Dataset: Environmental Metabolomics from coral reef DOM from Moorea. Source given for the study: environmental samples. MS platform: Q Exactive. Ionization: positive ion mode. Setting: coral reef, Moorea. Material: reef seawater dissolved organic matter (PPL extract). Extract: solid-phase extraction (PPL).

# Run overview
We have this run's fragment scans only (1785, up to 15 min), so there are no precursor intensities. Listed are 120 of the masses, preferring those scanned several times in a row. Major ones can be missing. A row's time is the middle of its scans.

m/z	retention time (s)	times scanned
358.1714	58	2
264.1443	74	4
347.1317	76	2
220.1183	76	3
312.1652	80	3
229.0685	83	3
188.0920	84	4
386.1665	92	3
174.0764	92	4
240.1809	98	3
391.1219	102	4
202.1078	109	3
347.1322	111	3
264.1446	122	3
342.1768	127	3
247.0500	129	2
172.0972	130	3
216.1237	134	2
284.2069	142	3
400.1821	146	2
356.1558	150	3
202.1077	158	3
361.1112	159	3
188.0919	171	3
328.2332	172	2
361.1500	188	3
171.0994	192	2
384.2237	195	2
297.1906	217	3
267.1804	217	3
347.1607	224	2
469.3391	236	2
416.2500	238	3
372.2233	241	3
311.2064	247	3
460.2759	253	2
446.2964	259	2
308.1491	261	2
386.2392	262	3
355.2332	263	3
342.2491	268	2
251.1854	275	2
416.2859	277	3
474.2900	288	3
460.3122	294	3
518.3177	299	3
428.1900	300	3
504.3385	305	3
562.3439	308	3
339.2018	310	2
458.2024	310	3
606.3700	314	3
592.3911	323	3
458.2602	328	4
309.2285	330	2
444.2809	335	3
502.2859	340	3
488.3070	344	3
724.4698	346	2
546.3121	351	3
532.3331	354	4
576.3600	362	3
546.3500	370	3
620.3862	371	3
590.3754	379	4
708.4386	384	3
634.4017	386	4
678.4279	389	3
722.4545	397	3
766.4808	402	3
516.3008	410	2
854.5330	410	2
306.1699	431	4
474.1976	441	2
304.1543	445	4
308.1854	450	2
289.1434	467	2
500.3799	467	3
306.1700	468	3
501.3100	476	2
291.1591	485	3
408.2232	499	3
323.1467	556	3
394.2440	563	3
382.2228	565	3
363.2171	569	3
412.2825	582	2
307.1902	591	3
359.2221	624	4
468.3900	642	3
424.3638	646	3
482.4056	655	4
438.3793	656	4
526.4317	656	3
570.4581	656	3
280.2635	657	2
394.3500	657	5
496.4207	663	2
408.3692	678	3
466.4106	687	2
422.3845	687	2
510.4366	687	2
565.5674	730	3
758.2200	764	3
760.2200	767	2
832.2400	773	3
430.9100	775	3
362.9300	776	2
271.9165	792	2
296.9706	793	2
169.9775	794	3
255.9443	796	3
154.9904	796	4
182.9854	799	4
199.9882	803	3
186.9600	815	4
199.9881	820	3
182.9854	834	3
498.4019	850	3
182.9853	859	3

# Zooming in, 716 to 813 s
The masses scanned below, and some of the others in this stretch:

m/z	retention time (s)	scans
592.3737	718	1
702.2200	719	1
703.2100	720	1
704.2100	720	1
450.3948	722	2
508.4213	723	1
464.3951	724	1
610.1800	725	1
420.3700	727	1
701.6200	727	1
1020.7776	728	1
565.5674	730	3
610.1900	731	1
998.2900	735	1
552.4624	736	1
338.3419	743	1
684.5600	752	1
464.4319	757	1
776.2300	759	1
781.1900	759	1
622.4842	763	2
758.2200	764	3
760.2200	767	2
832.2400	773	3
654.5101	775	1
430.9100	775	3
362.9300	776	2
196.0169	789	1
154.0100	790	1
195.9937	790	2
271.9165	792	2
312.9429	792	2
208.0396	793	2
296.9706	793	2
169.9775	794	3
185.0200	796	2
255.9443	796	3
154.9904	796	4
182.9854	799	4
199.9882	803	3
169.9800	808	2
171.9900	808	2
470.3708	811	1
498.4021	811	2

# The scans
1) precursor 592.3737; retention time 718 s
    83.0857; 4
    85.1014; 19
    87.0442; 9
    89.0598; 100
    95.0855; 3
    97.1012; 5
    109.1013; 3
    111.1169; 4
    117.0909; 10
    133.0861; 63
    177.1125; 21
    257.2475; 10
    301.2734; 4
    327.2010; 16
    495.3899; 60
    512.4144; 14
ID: Tentatively CCCCCCCCCCCCOCCOCCOCCOCCOCCOCCOCCOS(=O)(=O)O or a related isomer (C26H54O11S, [M+NH4]+). Confidence 0.57.
Peak assignments:
- m/z 85.1014 C6H13+
- m/z 87.0442 C4H7O2+
- m/z 89.0598 C4H9O2+
- m/z 97.1012 C7H13+
- m/z 117.0909 C6H13O2+
- m/z 133.0861 C6H13O3+
- m/z 177.1125 C8H17O4+
- m/z 257.2475 C16H33O2+
- m/z 301.2734 C18H37O3+
- m/z 327.2010 C14H31O8+
- m/z 495.3899 C26H55O8+ loss of H3NO3S

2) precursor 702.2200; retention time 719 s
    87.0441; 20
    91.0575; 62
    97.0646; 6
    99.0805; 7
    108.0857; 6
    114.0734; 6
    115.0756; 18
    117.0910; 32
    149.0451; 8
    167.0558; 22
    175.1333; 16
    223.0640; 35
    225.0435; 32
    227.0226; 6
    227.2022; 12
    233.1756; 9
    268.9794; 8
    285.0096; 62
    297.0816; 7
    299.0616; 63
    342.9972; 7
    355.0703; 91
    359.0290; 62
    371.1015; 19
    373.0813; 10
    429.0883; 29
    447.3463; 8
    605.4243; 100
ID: Likely siloxane background ion. Confidence 0.95.

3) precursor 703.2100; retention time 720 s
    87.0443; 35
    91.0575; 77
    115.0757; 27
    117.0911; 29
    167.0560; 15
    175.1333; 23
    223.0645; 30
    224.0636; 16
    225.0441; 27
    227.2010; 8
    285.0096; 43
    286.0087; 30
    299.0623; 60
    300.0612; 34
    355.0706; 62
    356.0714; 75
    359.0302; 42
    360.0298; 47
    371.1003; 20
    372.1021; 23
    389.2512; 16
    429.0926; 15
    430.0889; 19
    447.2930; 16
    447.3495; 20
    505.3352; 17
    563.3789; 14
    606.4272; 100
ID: Likely siloxane background ion. Confidence 0.95.

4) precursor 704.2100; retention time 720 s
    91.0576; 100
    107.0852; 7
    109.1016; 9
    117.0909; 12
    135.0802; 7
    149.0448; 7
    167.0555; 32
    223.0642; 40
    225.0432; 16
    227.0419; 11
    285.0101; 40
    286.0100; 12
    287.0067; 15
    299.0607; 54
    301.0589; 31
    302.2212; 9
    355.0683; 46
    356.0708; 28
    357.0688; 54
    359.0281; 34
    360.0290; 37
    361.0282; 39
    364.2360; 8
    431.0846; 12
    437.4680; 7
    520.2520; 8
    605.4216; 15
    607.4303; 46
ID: By mass alone: 149.0448 C5H9O5+, 135.0802 C9H11O+, 117.0909 C6H13O2+, 109.1016 C8H13+, 107.0852 C8H11+.

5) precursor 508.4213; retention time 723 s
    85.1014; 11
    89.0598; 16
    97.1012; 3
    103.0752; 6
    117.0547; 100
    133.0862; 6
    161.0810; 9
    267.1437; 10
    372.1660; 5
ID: Tentatively CCCCCCCCCCCCCCCCOCCOCCOCCOCCOCC(=O)OC or a related isomer (C27H54O7, [M+NH4]+). Confidence 0.57. Class: Carboxylic acids and derivatives.
Peak assignments:
- m/z 85.1014 C6H13+
- m/z 103.0752 C5H11O2+
- m/z 117.0547 C5H9O3+
- m/z 161.0810 C7H13O4+
- m/z 267.1437 C11H23O7+

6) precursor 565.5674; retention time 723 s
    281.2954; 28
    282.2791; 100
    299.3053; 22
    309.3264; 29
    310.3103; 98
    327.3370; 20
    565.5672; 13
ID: [M+H]+ of C36H72N2O2; probably N-[2-(hexadecanoylamino)ethyl]octadecanamide, CCCCCCCCCCCCCCCCCC(=O)NCCNC(=O)CCCCCCCCCCCCCCC or a near isomer. Confidence 0.73.
Peak assignments:
- m/z 281.2954 C18H37N2+
- m/z 282.2791 C18H36NO+
- m/z 299.3053 C18H39N2O+
- m/z 309.3264 C20H41N2+
- m/z 310.3103 C20H40NO+
- m/z 327.3370 C20H43N2O+
- m/z 565.5672 C36H73N2O2+ precursor

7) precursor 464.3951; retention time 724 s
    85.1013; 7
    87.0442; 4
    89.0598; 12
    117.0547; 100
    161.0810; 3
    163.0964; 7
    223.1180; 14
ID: Tentatively methyl 2-[2-[2-(2-hexadecoxyethoxy)ethoxy]ethoxy]acetate, CCCCCCCCCCCCCCCCOCCOCCOCCOCC(=O)OC or a related isomer (C25H50O6, [M+NH4]+). Confidence 0.57.
Peak assignments:
- m/z 85.1013 C6H13+
- m/z 87.0442 C4H7O2+
- m/z 117.0547 C5H9O3+
- m/z 163.0964 C7H15O4+
- m/z 223.1180 C9H19O6+

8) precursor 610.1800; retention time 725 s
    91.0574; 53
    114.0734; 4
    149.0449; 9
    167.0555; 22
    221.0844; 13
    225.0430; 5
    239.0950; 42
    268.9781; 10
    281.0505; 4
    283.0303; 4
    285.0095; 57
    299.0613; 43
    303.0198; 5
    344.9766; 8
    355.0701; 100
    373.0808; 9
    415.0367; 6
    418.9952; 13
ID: Likely siloxane background ion. Confidence 0.95.

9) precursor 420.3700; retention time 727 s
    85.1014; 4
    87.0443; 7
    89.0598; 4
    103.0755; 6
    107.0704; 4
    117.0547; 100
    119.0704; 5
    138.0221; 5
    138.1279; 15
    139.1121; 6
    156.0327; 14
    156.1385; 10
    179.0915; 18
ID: By mass alone: 156.1385 C9H18NO+, 139.1121 C9H15O+, 138.1279 C9H16N+, 117.0547 C5H9O3+, 103.0755 C5H11O2+, 87.0443 C4H7O2+.

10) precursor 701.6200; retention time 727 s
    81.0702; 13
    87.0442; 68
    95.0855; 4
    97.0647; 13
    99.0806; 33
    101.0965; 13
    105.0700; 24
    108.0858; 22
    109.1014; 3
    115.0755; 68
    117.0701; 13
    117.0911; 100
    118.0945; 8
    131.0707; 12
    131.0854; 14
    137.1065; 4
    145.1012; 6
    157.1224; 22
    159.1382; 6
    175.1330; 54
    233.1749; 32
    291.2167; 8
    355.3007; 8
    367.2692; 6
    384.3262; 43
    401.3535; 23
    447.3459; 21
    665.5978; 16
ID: Ion formula probably C44H81N2O4+. Confidence 0.51.
Peak assignments:
- m/z 81.0702 C6H9+
- m/z 87.0442 C4H7O2+
- m/z 97.0647 C6H9O+
- m/z 99.0806 C6H11O+
- m/z 101.0965 C6H13O+
- m/z 105.0700 C8H9+
- m/z 115.0755 C6H11O2+
- m/z 117.0701 C9H9+
- m/z 117.0911 C6H13O2+
- m/z 131.0707 C6H11O3+
- m/z 131.0854 C10H11+
- m/z 145.1012 C11H13+
- m/z 157.1224 C9H17O2+
- m/z 159.1382 C9H19O2+
- m/z 175.1330 C9H19O3+
- m/z 233.1749 C12H25O4+
- m/z 355.3007 C25H39O+
- m/z 384.3262 C26H42NO+
- m/z 401.3535 C26H45N2O+
- m/z 665.5978 C44H77N2O2+ loss of 2 H2O

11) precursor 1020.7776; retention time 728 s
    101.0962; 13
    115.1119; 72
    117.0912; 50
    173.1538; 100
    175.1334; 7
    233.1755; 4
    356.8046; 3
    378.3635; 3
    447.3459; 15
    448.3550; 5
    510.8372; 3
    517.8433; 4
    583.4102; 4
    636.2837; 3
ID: Ion formula probably C52H110NO17+. Confidence 0.64.
Peak assignments:
- m/z 101.0962 C6H13O+
- m/z 115.1119 C7H15O+
- m/z 117.0912 C6H13O2+
- m/z 173.1538 C10H21O2+
- m/z 175.1334 C9H19O3+
- m/z 233.1755 C12H25O4+
Ranked candidates for C52H106O17 [M+NH4]+:
- 48% CCCCOCC(C)OCC(C)OCC(C)OCC(C)OCC(C)OCC(C)OCC(C)OCC(C)OCC(C)OCC(C)OCC(C)OCC(C)OCC(C)OCC(C)OCC(C)OCC(C)O
- 52% none of these

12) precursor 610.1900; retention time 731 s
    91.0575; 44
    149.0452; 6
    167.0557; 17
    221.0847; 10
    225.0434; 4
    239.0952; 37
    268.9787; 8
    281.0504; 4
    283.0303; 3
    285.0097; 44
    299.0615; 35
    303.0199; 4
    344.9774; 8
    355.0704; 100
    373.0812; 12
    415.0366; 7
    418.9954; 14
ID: Likely siloxane background ion. Confidence 0.95.

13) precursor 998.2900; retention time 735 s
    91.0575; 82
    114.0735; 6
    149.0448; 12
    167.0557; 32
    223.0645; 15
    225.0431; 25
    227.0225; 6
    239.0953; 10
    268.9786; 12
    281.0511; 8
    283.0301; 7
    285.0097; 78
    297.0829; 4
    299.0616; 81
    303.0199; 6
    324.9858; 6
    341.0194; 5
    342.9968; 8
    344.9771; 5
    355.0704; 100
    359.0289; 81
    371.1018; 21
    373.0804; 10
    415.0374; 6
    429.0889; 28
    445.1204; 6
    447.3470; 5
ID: Likely siloxane background ion. Confidence 0.95.

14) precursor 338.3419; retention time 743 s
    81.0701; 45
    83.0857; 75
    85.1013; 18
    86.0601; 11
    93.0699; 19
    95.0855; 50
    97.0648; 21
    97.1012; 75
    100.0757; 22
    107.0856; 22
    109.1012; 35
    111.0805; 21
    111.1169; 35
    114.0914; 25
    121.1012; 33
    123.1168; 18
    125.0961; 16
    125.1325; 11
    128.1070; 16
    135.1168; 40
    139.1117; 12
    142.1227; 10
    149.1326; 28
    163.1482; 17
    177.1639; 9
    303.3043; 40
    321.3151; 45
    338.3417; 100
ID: Ion C22H44NO+, likely [M+H]+ of C22H43NO; structure open. Confidence 0.98.
Peak assignments:
- m/z 81.0701 C6H9+
- m/z 83.0857 C6H11+
- m/z 85.1013 C6H13+
- m/z 86.0601 C4H8NO+
- m/z 93.0699 C7H9+
- m/z 95.0855 C7H11+
- m/z 97.0648 C6H9O+
- m/z 97.1012 C7H13+
- m/z 100.0757 C5H10NO+
- m/z 107.0856 C8H11+
- m/z 109.1012 C8H13+
- m/z 111.0805 C7H11O+
- m/z 111.1169 C8H15+
- m/z 114.0914 C6H12NO+
- m/z 121.1012 C9H13+
- m/z 123.1168 C9H15+
- m/z 125.0961 C8H13O+
- m/z 125.1325 C9H17+
- m/z 128.1070 C7H14NO+
- m/z 135.1168 C10H15+
- m/z 139.1117 C9H15O+ loss of C13H29N
- m/z 142.1227 C8H16NO+ loss of C14H28
- m/z 149.1326 C11H17+
- m/z 163.1482 C12H19+
- m/z 177.1639 C13H21+
- m/z 303.3043 C22H39+ loss of H2O + NH3
- m/z 321.3151 C22H41O+ loss of NH3
- m/z 338.3417 C22H44NO+ precursor

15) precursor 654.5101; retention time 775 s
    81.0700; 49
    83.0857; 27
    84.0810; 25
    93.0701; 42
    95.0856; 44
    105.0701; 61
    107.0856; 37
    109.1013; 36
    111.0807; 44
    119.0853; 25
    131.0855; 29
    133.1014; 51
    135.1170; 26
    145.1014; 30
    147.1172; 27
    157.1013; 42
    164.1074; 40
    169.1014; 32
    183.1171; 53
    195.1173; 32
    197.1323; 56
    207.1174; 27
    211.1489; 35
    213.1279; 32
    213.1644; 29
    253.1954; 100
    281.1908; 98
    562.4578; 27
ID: Tentative formulas, best first: C41H68NO5+, score 0.87. Assuming C41H68NO5+: fragments: 281.1908 C20H25O+, 253.1954 C19H25+, 213.1644 C16H21+, 213.1279 C15H17O+, 211.1489 C16H19+, 207.1174 C16H15+, 197.1323 C15H17+, 195.1173 C15H15+, 183.1171 C14H15+, 169.1014 C13H13+, 164.1074 C10H14NO+, 157.1013 C12H13+, 147.1172 C11H15+, 145.1014 C11H13+, 135.1170 C10H15+, 133.1014 C10H13+, 131.0855 C10H11+, 119.0853 C9H11+, 111.0807 C7H11O+, 109.1013 C8H13+, 107.0856 C8H11+, 105.0701 C8H9+, 95.0856 C7H11+, 93.0701 C7H9+, 83.0857 C6H11+, 81.0700 C6H9+.

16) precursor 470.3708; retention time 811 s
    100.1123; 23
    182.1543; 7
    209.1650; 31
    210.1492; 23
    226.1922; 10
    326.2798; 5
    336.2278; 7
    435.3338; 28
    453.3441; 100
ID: [M+NH4]+ of C24H44N4O4; best candidate, uncertain: O=C1CCCCC(=O)NCCCCCCNC(=O)CCCCC(=O)NCCCCCCN1. Confidence 0.68. Class: Lactams.
Peak assignments:
- m/z 100.1123 C6H14N+
- m/z 182.1543 C11H20NO+
- m/z 209.1650 C12H21N2O+
- m/z 210.1492 C12H20NO2+
- m/z 226.1922 C12H24N3O+
- m/z 326.2798 C18H36N3O2+ loss of C6H12N2O2
- m/z 435.3338 C24H43N4O3+ loss of H2O + NH3
- m/z 453.3441 C24H45N4O4+ loss of NH3
Ranked candidates for C24H44N4O4 [M+NH4]+:
- 68% O=C1CCCCC(=O)NCCCCCCNC(=O)CCCCC(=O)NCCCCCCN1
- 32% none of these

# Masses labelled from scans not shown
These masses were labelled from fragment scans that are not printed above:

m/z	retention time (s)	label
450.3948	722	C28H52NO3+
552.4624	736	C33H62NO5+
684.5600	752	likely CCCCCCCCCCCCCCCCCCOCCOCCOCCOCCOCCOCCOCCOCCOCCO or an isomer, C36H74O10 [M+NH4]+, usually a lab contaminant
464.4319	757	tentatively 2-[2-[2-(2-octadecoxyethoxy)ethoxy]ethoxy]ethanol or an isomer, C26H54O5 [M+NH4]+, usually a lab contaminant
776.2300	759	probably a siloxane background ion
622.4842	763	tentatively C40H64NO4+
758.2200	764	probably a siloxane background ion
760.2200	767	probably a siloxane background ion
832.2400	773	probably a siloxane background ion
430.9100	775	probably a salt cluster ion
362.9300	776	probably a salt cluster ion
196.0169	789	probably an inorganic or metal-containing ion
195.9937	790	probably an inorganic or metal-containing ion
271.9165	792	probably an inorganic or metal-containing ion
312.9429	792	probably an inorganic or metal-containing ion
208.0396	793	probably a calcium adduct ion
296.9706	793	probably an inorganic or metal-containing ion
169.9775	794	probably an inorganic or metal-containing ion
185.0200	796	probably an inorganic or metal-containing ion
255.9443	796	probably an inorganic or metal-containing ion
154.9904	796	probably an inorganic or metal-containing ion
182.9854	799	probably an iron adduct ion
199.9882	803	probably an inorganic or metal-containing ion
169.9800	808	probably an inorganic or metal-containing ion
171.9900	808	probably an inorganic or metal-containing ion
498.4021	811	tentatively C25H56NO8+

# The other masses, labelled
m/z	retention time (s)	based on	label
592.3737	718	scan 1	tentatively CCCCCCCCCCCCOCCOCCOCCOCCOCCOCCOCCOS(=O)(=O)O or an isomer, C26H54O11S [M+NH4]+, usually a lab contaminant
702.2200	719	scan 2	probably a siloxane background ion
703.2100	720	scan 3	probably a siloxane background ion
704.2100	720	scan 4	no label
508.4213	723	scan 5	tentatively CCCCCCCCCCCCCCCCOCCOCCOCCOCCOCC(=O)OC or an isomer, C27H54O7 [M+NH4]+, usually a lab contaminant
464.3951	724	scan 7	tentatively methyl 2-[2-[2-(2-hexadecoxyethoxy)ethoxy]ethoxy]acetate or an isomer, C25H50O6 [M+NH4]+, usually a lab contaminant
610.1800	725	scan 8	probably a siloxane background ion
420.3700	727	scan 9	no label
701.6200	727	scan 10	tentatively C44H81N2O4+
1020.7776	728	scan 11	tentatively C52H110NO17+
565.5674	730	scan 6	likely N-[2-(hexadecanoylamino)ethyl]octadecanamide or an isomer, C36H72N2O2 [M+H]+, usually a lab contaminant
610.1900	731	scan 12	probably a siloxane background ion
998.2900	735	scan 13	probably a siloxane background ion
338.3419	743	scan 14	probably C22H43NO [M+H]+
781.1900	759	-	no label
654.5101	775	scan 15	no label
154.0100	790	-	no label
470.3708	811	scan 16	tentatively O=C1CCCCC(=O)NCCCCCCNC(=O)CCCCC(=O)NCCCCCCN1, C24H44N4O4 [M+NH4]+, usually a lab contaminant